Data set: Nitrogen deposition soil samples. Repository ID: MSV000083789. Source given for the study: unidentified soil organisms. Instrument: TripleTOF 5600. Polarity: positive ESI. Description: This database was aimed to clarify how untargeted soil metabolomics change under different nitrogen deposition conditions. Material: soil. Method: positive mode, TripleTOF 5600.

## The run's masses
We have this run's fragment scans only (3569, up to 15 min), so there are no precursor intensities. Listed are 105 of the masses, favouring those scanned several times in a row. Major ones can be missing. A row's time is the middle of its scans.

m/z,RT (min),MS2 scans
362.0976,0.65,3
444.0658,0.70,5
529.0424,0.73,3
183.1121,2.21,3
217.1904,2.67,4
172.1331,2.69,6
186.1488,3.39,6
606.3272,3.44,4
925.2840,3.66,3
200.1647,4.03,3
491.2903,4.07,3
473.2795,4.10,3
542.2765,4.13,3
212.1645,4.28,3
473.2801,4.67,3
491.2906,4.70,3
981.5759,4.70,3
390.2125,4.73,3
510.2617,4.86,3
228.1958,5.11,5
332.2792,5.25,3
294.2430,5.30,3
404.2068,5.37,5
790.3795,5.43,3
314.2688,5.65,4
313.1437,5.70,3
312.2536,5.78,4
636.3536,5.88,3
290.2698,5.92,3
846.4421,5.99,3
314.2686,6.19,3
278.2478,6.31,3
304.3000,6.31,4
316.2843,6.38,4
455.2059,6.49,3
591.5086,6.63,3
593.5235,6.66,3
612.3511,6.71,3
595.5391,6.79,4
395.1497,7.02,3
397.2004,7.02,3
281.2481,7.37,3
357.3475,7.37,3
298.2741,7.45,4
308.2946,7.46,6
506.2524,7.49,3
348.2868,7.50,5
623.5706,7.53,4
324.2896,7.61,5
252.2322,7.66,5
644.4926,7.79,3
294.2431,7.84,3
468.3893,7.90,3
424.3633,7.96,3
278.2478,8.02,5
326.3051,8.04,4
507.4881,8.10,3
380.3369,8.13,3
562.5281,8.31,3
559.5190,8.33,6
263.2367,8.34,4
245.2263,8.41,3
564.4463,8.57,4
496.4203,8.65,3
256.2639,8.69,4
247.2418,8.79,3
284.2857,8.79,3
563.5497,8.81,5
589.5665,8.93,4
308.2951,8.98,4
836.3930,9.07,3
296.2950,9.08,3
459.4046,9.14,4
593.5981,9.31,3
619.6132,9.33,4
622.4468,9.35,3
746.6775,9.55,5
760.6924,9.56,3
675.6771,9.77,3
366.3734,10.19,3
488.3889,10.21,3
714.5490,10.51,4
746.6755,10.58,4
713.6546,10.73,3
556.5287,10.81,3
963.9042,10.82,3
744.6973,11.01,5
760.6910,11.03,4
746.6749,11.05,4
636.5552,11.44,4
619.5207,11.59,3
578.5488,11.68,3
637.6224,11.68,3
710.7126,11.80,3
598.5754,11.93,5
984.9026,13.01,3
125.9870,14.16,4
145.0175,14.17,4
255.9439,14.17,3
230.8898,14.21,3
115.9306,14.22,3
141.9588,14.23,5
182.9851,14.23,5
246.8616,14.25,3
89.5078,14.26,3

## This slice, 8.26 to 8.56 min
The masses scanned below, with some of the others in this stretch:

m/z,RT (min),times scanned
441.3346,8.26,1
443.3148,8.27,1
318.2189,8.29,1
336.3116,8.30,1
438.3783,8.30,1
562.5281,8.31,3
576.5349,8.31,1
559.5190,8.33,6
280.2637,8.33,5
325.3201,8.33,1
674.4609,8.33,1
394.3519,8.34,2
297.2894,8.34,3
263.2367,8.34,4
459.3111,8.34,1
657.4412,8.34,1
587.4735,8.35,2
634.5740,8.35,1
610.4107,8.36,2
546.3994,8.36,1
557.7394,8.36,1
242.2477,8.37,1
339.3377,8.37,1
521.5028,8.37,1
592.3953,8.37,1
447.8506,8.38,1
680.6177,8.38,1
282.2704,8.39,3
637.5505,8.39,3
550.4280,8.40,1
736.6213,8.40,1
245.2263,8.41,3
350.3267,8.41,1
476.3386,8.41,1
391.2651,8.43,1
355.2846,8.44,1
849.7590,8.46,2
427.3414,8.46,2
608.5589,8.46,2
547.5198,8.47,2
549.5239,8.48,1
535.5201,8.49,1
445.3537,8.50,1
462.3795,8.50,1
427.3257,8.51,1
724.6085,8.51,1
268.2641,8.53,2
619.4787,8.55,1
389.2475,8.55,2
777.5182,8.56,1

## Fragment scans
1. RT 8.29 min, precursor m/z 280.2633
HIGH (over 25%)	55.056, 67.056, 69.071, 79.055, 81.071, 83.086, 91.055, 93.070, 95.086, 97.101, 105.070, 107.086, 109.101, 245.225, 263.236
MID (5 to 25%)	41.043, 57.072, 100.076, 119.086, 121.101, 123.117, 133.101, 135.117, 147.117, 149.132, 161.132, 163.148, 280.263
Best ion formula, uncertain: C18H34NO+.
Peak assignments:
- 69.071: C5H9+
- 79.055: C6H7+
- 81.071: C6H9+
- 83.086: C6H11+
- 91.055: C7H7+
- 93.070: C7H9+
- 95.086: C7H11+
- 97.101: C7H13+
- 100.076: C5H10NO+
- 105.070: C8H9+
- 107.086: C8H11+
- 109.101: C8H13+
- 119.086: C9H11+
- 121.101: C9H13+
- 123.117: C9H15+
- 133.101: C10H13+
- 135.117: C10H15+
- 147.117: C11H15+
- 149.132: C11H17+
- 163.148: C12H19+
- 245.225: C18H29+
- 263.236: C18H31O+
- 280.263: C18H34NO+ (precursor)

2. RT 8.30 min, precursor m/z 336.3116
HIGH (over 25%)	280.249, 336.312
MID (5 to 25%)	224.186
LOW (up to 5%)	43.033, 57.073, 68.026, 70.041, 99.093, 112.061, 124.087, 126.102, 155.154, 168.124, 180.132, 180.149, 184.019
Tentatively 2-N,2-N,4-N,4-N-tetrabutyl-1,3,5-triazine-2,4-diamine, CCCCN(CCCC)c1ncnc(N(CCCC)CCCC)n1 (C19H37N5, [M+H]+).
Chance of each structure for C19H37N5 [M+H]+:
- 2-N,2-N,4-N,4-N-tetrabutyl-1,3,5-triazine-2,4-diamine, CCCCN(CCCC)c1ncnc(N(CCCC)CCCC)n1 (59%)
- CC(C)CN(CC(C)C)c1ncnc(N(CC(C)C)CC(C)C)n1 (in silico) (3%)
- something else (38%)
Peak assignments:
- 99.093: C5H11N2+
- 124.087: C6H10N3+
- 155.154: C9H19N2+
- 168.124: C7H14N5+
- 180.149: C10H18N3+
- 224.186: C11H22N5+
- 280.249: C15H30N5+
- 336.312: C19H38N5+ (precursor)

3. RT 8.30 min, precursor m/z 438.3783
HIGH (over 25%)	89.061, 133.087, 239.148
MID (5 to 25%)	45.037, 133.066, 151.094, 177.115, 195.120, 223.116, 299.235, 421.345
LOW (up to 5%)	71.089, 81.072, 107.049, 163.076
C23H52NO6+; most likely C23H48O6 as [M+NH4]+. No structure assigned. Class: Organooxygen compounds.
Chance of each structure for C23H48O6 [M+NH4]+:
- 2-[2-[2-[2-(2-tridecoxyethoxy)ethoxy]ethoxy]ethoxy]ethanol, CCCCCCCCCCCCCOCCOCCOCCOCCOCCO (15%)
- CCCCCCCCCCCC(C)OCCOCCOCCOCCOCCO (in silico) (5%)
- something else (80%)
Peak assignments:
- 223.116: C9H19O6+
- 239.148: C10H23O6+

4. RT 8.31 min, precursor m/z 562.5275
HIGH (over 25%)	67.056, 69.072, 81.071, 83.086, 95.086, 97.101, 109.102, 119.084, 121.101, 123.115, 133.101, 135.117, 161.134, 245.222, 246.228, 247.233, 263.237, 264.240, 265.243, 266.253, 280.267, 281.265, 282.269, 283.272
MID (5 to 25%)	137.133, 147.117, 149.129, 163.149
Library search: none. No confident formula. Low-mass fragments fit 163.149 C12H19+, 147.117 C11H15+, 137.133 C10H17+, 135.117 C10H15+, 109.102 C8H13+, 97.101 C7H13+, 95.086 C7H11+, 83.086 C6H11+, 81.071 C6H9+.

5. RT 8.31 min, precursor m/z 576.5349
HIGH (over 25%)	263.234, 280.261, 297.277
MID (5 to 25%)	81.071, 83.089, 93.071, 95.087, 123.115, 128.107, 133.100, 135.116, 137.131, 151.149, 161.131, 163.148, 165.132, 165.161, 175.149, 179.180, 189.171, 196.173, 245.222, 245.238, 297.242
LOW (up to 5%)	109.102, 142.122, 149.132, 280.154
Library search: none. Candidate ion formulas, none certain: C37H70NO3+, score 0.72. If C37H70NO3+: fragments: 297.277 C19H37O2+, 297.242 C18H33O3+, 280.261 C18H34NO+, 263.234 C18H31O+, 179.180 C13H23+, 175.149 C13H19+, 163.148 C12H19+, 161.131 C12H17+, 151.149 C11H19+, 149.132 C11H17+, 142.122 C8H16NO+, 137.131 C10H17+, 135.116 C10H15+, 133.100 C10H13+, 128.107 C7H14NO+, 123.115 C9H15+, 109.102 C8H13+, 95.087 C7H11+, 93.071 C7H9+, 81.071 C6H9+.

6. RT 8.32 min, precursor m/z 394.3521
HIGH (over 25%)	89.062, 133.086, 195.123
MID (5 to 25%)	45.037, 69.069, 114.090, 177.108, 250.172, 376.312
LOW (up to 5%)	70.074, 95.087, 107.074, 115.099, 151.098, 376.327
C21H48NO5+; most likely C21H44O5 as [M+NH4]+. No structure assigned. Class: Organooxygen compounds. A better scan would help confirm this.
Chance of each structure for C21H44O5 [M+NH4]+:
- 2-[2-[2-(2-tridecoxyethoxy)ethoxy]ethoxy]ethanol, CCCCCCCCCCCCCOCCOCCOCCOCCO (12%)
- 2-[2-[2-(2-tridecan-7-yloxyethoxy)ethoxy]ethoxy]ethanol, CCCCCCC(CCCCCC)OCCOCCOCCOCCO (6%)
- CCCCCCCCCCCC(C)OCCOCCOCCOCCO (in silico) (4%)
- something else (78%)
Peak assignments:
- 69.069: C5H9+
- 195.123: C8H19O5+

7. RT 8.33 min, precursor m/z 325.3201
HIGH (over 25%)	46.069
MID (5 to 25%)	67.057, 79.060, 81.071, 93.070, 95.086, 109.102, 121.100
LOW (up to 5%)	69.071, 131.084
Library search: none. No confident formula. Low-mass fragments fit 109.102 C8H13+, 95.086 C7H11+, 93.070 C7H9+, 81.071 C6H9+.

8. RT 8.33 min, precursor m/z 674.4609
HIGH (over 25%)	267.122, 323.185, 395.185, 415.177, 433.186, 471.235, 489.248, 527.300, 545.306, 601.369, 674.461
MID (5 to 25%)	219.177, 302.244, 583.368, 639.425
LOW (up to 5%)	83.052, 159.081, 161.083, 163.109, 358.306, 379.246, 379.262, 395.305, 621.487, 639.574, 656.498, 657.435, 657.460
Likely CC(C)(C)c1cc(CCC(=O)OCC(CO)(CO)COC(=O)CCc2cc(C(C)(C)C)c(O)c(C(C)(C)C)c2)cc(C(C)(C)C)c1O (C39H60O8, [M+NH4]+). Class: Benzene and substituted derivatives.
Chance of each structure for C39H60O8 [M+NH4]+:
- CC(C)(C)c1cc(CCC(=O)OCC(CO)(CO)COC(=O)CCc2cc(C(C)(C)C)c(O)c(C(C)(C)C)c2)cc(C(C)(C)C)c1O (70%)
- something else (30%)
Peak assignments:
- 267.122: C14H19O5+
- 323.185: C18H27O5+
- 379.246: C22H35O5+
- 433.186: C23H29O8+
- 489.248: C27H37O8+
- 545.306: C31H45O8+
- 601.369: C35H53O8+
- 639.425: C39H59O7+
- 674.461: C39H64NO8+ (precursor)

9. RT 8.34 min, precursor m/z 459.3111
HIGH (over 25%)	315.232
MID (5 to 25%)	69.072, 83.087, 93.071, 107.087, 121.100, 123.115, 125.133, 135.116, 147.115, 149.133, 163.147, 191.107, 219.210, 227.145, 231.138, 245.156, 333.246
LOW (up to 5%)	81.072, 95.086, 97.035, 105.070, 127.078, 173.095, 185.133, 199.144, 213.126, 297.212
Appears at about the same time as scan 3, and the two masses fit one molecule, C23H48O6, as [M+NH4]+ there and [M+K]+ here. From this scan alone: Tentatively Chaxine B, CC(C)C(C)C=CC(C)C1CCC2C(=CC(=O)OC3(C)CCC(O)CC3=O)C(=O)CCC21C or a related isomer (C28H42O5, [M+H]+). Class: Prenol lipids.
Chance of each structure for C28H42O5 [M+H]+:
- Chaxine B, CC(C)C(C)C=CC(C)C1CCC2C(=CC(=O)OC3(C)CCC(O)CC3=O)C(=O)CCC21C (41%)
- CC(C)C(C)C=CC(C)C1CCC2C(=CC(=O)OC3CCC(C)(O)C(=O)C3)C(=O)CCC21C (16%)
- something else (43%)
Peak assignments:
- 83.087: C6H11+
- 93.071: C7H9+
- 105.070: C8H9+
- 107.087: C8H11+
- 121.100: C9H13+
- 123.115: C9H15+
- 125.133: C9H17+
- 135.116: C10H15+
- 147.115: C11H15+
- 149.133: C11H17+
- 163.147: C12H19+
- 191.107: C12H15O2+
- 213.126: C15H17O+
- 219.210: C16H27+
- 227.145: C16H19O+
- 231.138: C15H19O2+
- 315.232: C21H31O2+

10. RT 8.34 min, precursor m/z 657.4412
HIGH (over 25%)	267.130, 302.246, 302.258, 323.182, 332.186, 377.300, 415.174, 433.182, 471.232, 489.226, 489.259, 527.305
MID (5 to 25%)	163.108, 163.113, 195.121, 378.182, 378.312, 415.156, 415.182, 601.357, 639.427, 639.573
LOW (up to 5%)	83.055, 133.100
Best ion formula, uncertain: C39H61O8+. Another ion of the same compound would help confirm this.
Peak assignments:
- 163.113: C11H15O+
- 195.121: C8H19O5+
- 415.174: C23H27O7+
- 433.182: C23H29O8+
- 471.232: C27H35O7+
- 527.305: C31H43O7+
- 639.427: C39H59O7+

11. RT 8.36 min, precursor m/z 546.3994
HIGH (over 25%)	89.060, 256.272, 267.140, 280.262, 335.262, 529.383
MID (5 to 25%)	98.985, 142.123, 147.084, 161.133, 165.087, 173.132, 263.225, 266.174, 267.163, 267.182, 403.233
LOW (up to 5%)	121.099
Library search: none. No confident formula. Low-mass fragments fit 161.133 C12H17+, 89.060 C4H9O2+. Often a marker: 89.060 (polyethylene glycol unit); isomers are possible.

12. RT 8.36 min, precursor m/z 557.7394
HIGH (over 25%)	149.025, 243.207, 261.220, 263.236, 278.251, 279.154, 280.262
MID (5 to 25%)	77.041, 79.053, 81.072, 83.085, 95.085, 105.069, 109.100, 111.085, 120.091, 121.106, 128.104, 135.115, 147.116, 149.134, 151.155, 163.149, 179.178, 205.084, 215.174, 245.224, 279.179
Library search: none. No confident formula. Low-mass fragments fit 163.149 C12H19+, 83.085 C6H11+.

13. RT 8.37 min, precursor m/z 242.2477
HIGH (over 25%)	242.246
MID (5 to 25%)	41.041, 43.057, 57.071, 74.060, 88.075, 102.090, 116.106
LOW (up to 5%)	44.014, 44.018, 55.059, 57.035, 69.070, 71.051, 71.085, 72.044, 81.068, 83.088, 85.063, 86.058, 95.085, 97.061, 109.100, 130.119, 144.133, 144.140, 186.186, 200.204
Tentatively Pentadecanamide, CCCCCCCCCCCCCCC(N)=O or a related isomer (C15H31NO, [M+H]+). Class: Fatty Acyls.
Chance of each structure for C15H31NO [M+H]+:
- Pentadecanamide, CCCCCCCCCCCCCCC(N)=O (29%)
- something else (71%)
Peak assignments:
- 44.014: CH2NO+
- 57.071: C4H9+
- 69.070: C5H9+
- 71.085: C5H11+
- 72.044: C3H6NO+
- 74.060: C3H8NO+
- 81.068: C6H9+
- 85.063: C5H9O+
- 88.075: C4H10NO+
- 95.085: C7H11+
- 102.090: C5H12NO+
- 109.100: C8H13+
- 116.106: C6H14NO+
- 144.140: C8H18NO+
- 186.186: C11H24NO+
- 242.246: C15H32NO+ (precursor)

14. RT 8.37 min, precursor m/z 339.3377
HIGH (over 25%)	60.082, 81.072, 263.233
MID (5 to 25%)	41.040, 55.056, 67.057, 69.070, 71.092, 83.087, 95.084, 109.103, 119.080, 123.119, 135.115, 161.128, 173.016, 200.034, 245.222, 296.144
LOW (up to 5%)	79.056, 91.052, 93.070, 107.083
Best ion formula, uncertain: C21H43N2O+. Some main peaks are unassigned, so the spectrum may be mixed.

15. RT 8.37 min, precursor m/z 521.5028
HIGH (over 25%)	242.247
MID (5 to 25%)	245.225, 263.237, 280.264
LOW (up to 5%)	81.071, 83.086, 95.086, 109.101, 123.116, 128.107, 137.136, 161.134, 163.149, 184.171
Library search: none. Candidate ion formulas, none certain: C33H65N2O2+, score 0.31.

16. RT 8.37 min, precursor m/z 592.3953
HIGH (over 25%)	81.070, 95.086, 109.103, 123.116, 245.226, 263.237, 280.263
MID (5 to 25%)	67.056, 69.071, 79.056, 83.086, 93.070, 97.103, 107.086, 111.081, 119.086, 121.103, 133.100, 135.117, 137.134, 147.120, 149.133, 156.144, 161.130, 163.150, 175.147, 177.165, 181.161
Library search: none. No confident formula. Low-mass fragments fit 149.133 C11H17+, 137.134 C10H17+, 135.117 C10H15+, 121.103 C9H13+, 109.103 C8H13+, 107.086 C8H11+, 95.086 C7H11+, 93.070 C7H9+, 83.086 C6H11+, 81.070 C6H9+, 69.071 C5H9+.

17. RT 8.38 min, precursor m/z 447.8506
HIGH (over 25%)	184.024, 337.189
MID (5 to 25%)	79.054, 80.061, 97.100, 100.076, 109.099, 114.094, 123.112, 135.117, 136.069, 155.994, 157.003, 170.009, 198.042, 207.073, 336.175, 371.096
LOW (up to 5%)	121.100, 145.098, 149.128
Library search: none. No confident formula. Low-mass fragments fit 135.117 C10H15+, 97.100 C7H13+.

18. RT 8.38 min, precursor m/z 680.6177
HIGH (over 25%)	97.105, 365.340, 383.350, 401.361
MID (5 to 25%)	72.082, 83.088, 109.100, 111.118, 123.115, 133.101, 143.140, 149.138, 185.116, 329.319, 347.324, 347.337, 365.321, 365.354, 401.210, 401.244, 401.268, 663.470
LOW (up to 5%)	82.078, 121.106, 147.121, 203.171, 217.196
Best ion formula, uncertain: C42H82NO5+.
Peak assignments:
- 109.100: C8H13+
- 133.101: C10H13+
- 185.116: C10H17O3+
- 217.196: C16H25+
- 329.319: C24H41+
- 365.321: C27H41+
- 365.340: C24H45O2+
- 383.350: C24H47O3+
- 401.361: C24H49O4+

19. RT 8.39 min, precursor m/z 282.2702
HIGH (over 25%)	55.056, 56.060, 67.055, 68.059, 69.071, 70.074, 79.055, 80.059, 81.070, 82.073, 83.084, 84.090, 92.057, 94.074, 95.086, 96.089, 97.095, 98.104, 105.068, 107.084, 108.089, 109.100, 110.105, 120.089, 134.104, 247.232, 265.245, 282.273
Best ion formula, uncertain: C18H34NO+. The selected precursor is its M+2 isotope peak.

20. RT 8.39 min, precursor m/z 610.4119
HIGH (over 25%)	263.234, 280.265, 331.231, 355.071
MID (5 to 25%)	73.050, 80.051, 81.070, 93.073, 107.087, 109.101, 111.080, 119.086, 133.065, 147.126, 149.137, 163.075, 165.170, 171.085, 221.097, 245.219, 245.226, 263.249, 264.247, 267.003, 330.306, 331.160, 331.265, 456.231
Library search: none. No confident formula. Low-mass fragments fit 107.087 C8H11+, 81.070 C6H9+, 80.051 C5H6N+.

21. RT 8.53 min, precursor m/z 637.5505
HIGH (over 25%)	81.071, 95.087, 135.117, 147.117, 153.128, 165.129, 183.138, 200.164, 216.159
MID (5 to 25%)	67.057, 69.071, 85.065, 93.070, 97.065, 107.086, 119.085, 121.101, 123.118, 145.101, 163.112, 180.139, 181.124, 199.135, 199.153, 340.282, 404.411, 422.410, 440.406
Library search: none. No confident formula. Low-mass fragments fit 123.118 C9H15+, 121.101 C9H13+, 107.086 C8H11+, 95.087 C7H11+, 81.071 C6H9+, 69.071 C5H9+.

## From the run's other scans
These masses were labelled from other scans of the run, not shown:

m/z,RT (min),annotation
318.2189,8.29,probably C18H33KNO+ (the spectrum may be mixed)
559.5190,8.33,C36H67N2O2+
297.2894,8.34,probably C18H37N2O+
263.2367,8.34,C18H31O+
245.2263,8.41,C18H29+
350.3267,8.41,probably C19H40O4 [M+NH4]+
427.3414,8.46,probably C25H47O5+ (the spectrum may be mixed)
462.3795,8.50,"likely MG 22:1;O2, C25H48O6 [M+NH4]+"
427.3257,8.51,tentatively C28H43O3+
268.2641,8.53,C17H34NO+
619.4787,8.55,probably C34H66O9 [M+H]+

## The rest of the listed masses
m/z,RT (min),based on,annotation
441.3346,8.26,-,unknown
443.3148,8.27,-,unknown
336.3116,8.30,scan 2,"tentatively 2-N,2-N,4-N,4-N-tetrabutyl-1,3,5-triazine-2,4-diamine, C19H37N5 [M+H]+, usually a lab contaminant"
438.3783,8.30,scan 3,probably C23H48O6 [M+NH4]+
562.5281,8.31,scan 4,unknown
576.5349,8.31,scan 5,unknown
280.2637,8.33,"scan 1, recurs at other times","tentatively C18H34NO+ (perhaps background, or a peak's tail)"
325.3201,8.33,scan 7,unknown
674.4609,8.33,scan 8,"likely CC(C)(C)c1cc(CCC(=O)OCC(CO)(CO)COC(=O)CCc2cc(C(C)(C)C)c(O)c(C(C)(C)C)c2)cc(C(C)(C)C)c1O, C39H60O8 [M+NH4]+, usually a lab contaminant"
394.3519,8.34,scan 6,probably C21H44O5 [M+NH4]+
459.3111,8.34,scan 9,"tentatively Chaxine B or an isomer, C28H42O5 [M+H]+"
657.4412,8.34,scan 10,tentatively C39H61O8+
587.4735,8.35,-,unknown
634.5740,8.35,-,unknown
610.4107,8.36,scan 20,unknown
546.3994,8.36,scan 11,unknown
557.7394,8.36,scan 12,unknown
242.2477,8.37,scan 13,"tentatively Pentadecanamide or an isomer, C15H31NO [M+H]+"
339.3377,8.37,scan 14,tentatively C21H43N2O+ (the spectrum may be mixed)
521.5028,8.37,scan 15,unknown
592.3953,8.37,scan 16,unknown
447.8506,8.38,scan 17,unknown
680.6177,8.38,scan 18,tentatively C42H82NO5+
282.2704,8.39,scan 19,perhaps an isotope peak of C18H34NO+
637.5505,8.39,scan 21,unknown
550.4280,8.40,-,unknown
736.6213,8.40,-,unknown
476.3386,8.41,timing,probably [M+NH4]+ of the molecule that gives 459.3111 (tentatively Chaxine B or an isomer)
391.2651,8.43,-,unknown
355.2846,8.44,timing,probably [M+Na]+ of the molecule that gives 350.3267 (C19H40O4)
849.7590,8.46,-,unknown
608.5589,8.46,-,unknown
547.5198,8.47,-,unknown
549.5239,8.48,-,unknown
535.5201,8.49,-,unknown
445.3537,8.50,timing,probably [M+H]+ of the molecule that gives 462.3795 (likely MG 22:1;O2)
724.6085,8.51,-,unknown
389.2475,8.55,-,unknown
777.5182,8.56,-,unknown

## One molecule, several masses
- At 8.34 min, 2 masses probably come from one molecule, tentatively Chaxine B or an isomer (C28H42O5): 459.3111 [M+H]+ and 476.3386 [M+NH4]+.
- At 8.41 min, 2 masses probably come from one molecule, C19H40O4: 350.3267 [M+NH4]+ and 355.2846 [M+Na]+.
- At 8.50 min, 2 masses probably come from one molecule, likely MG 22:1;O2 (C25H48O6): 462.3795 [M+NH4]+ and 445.3537 [M+H]+.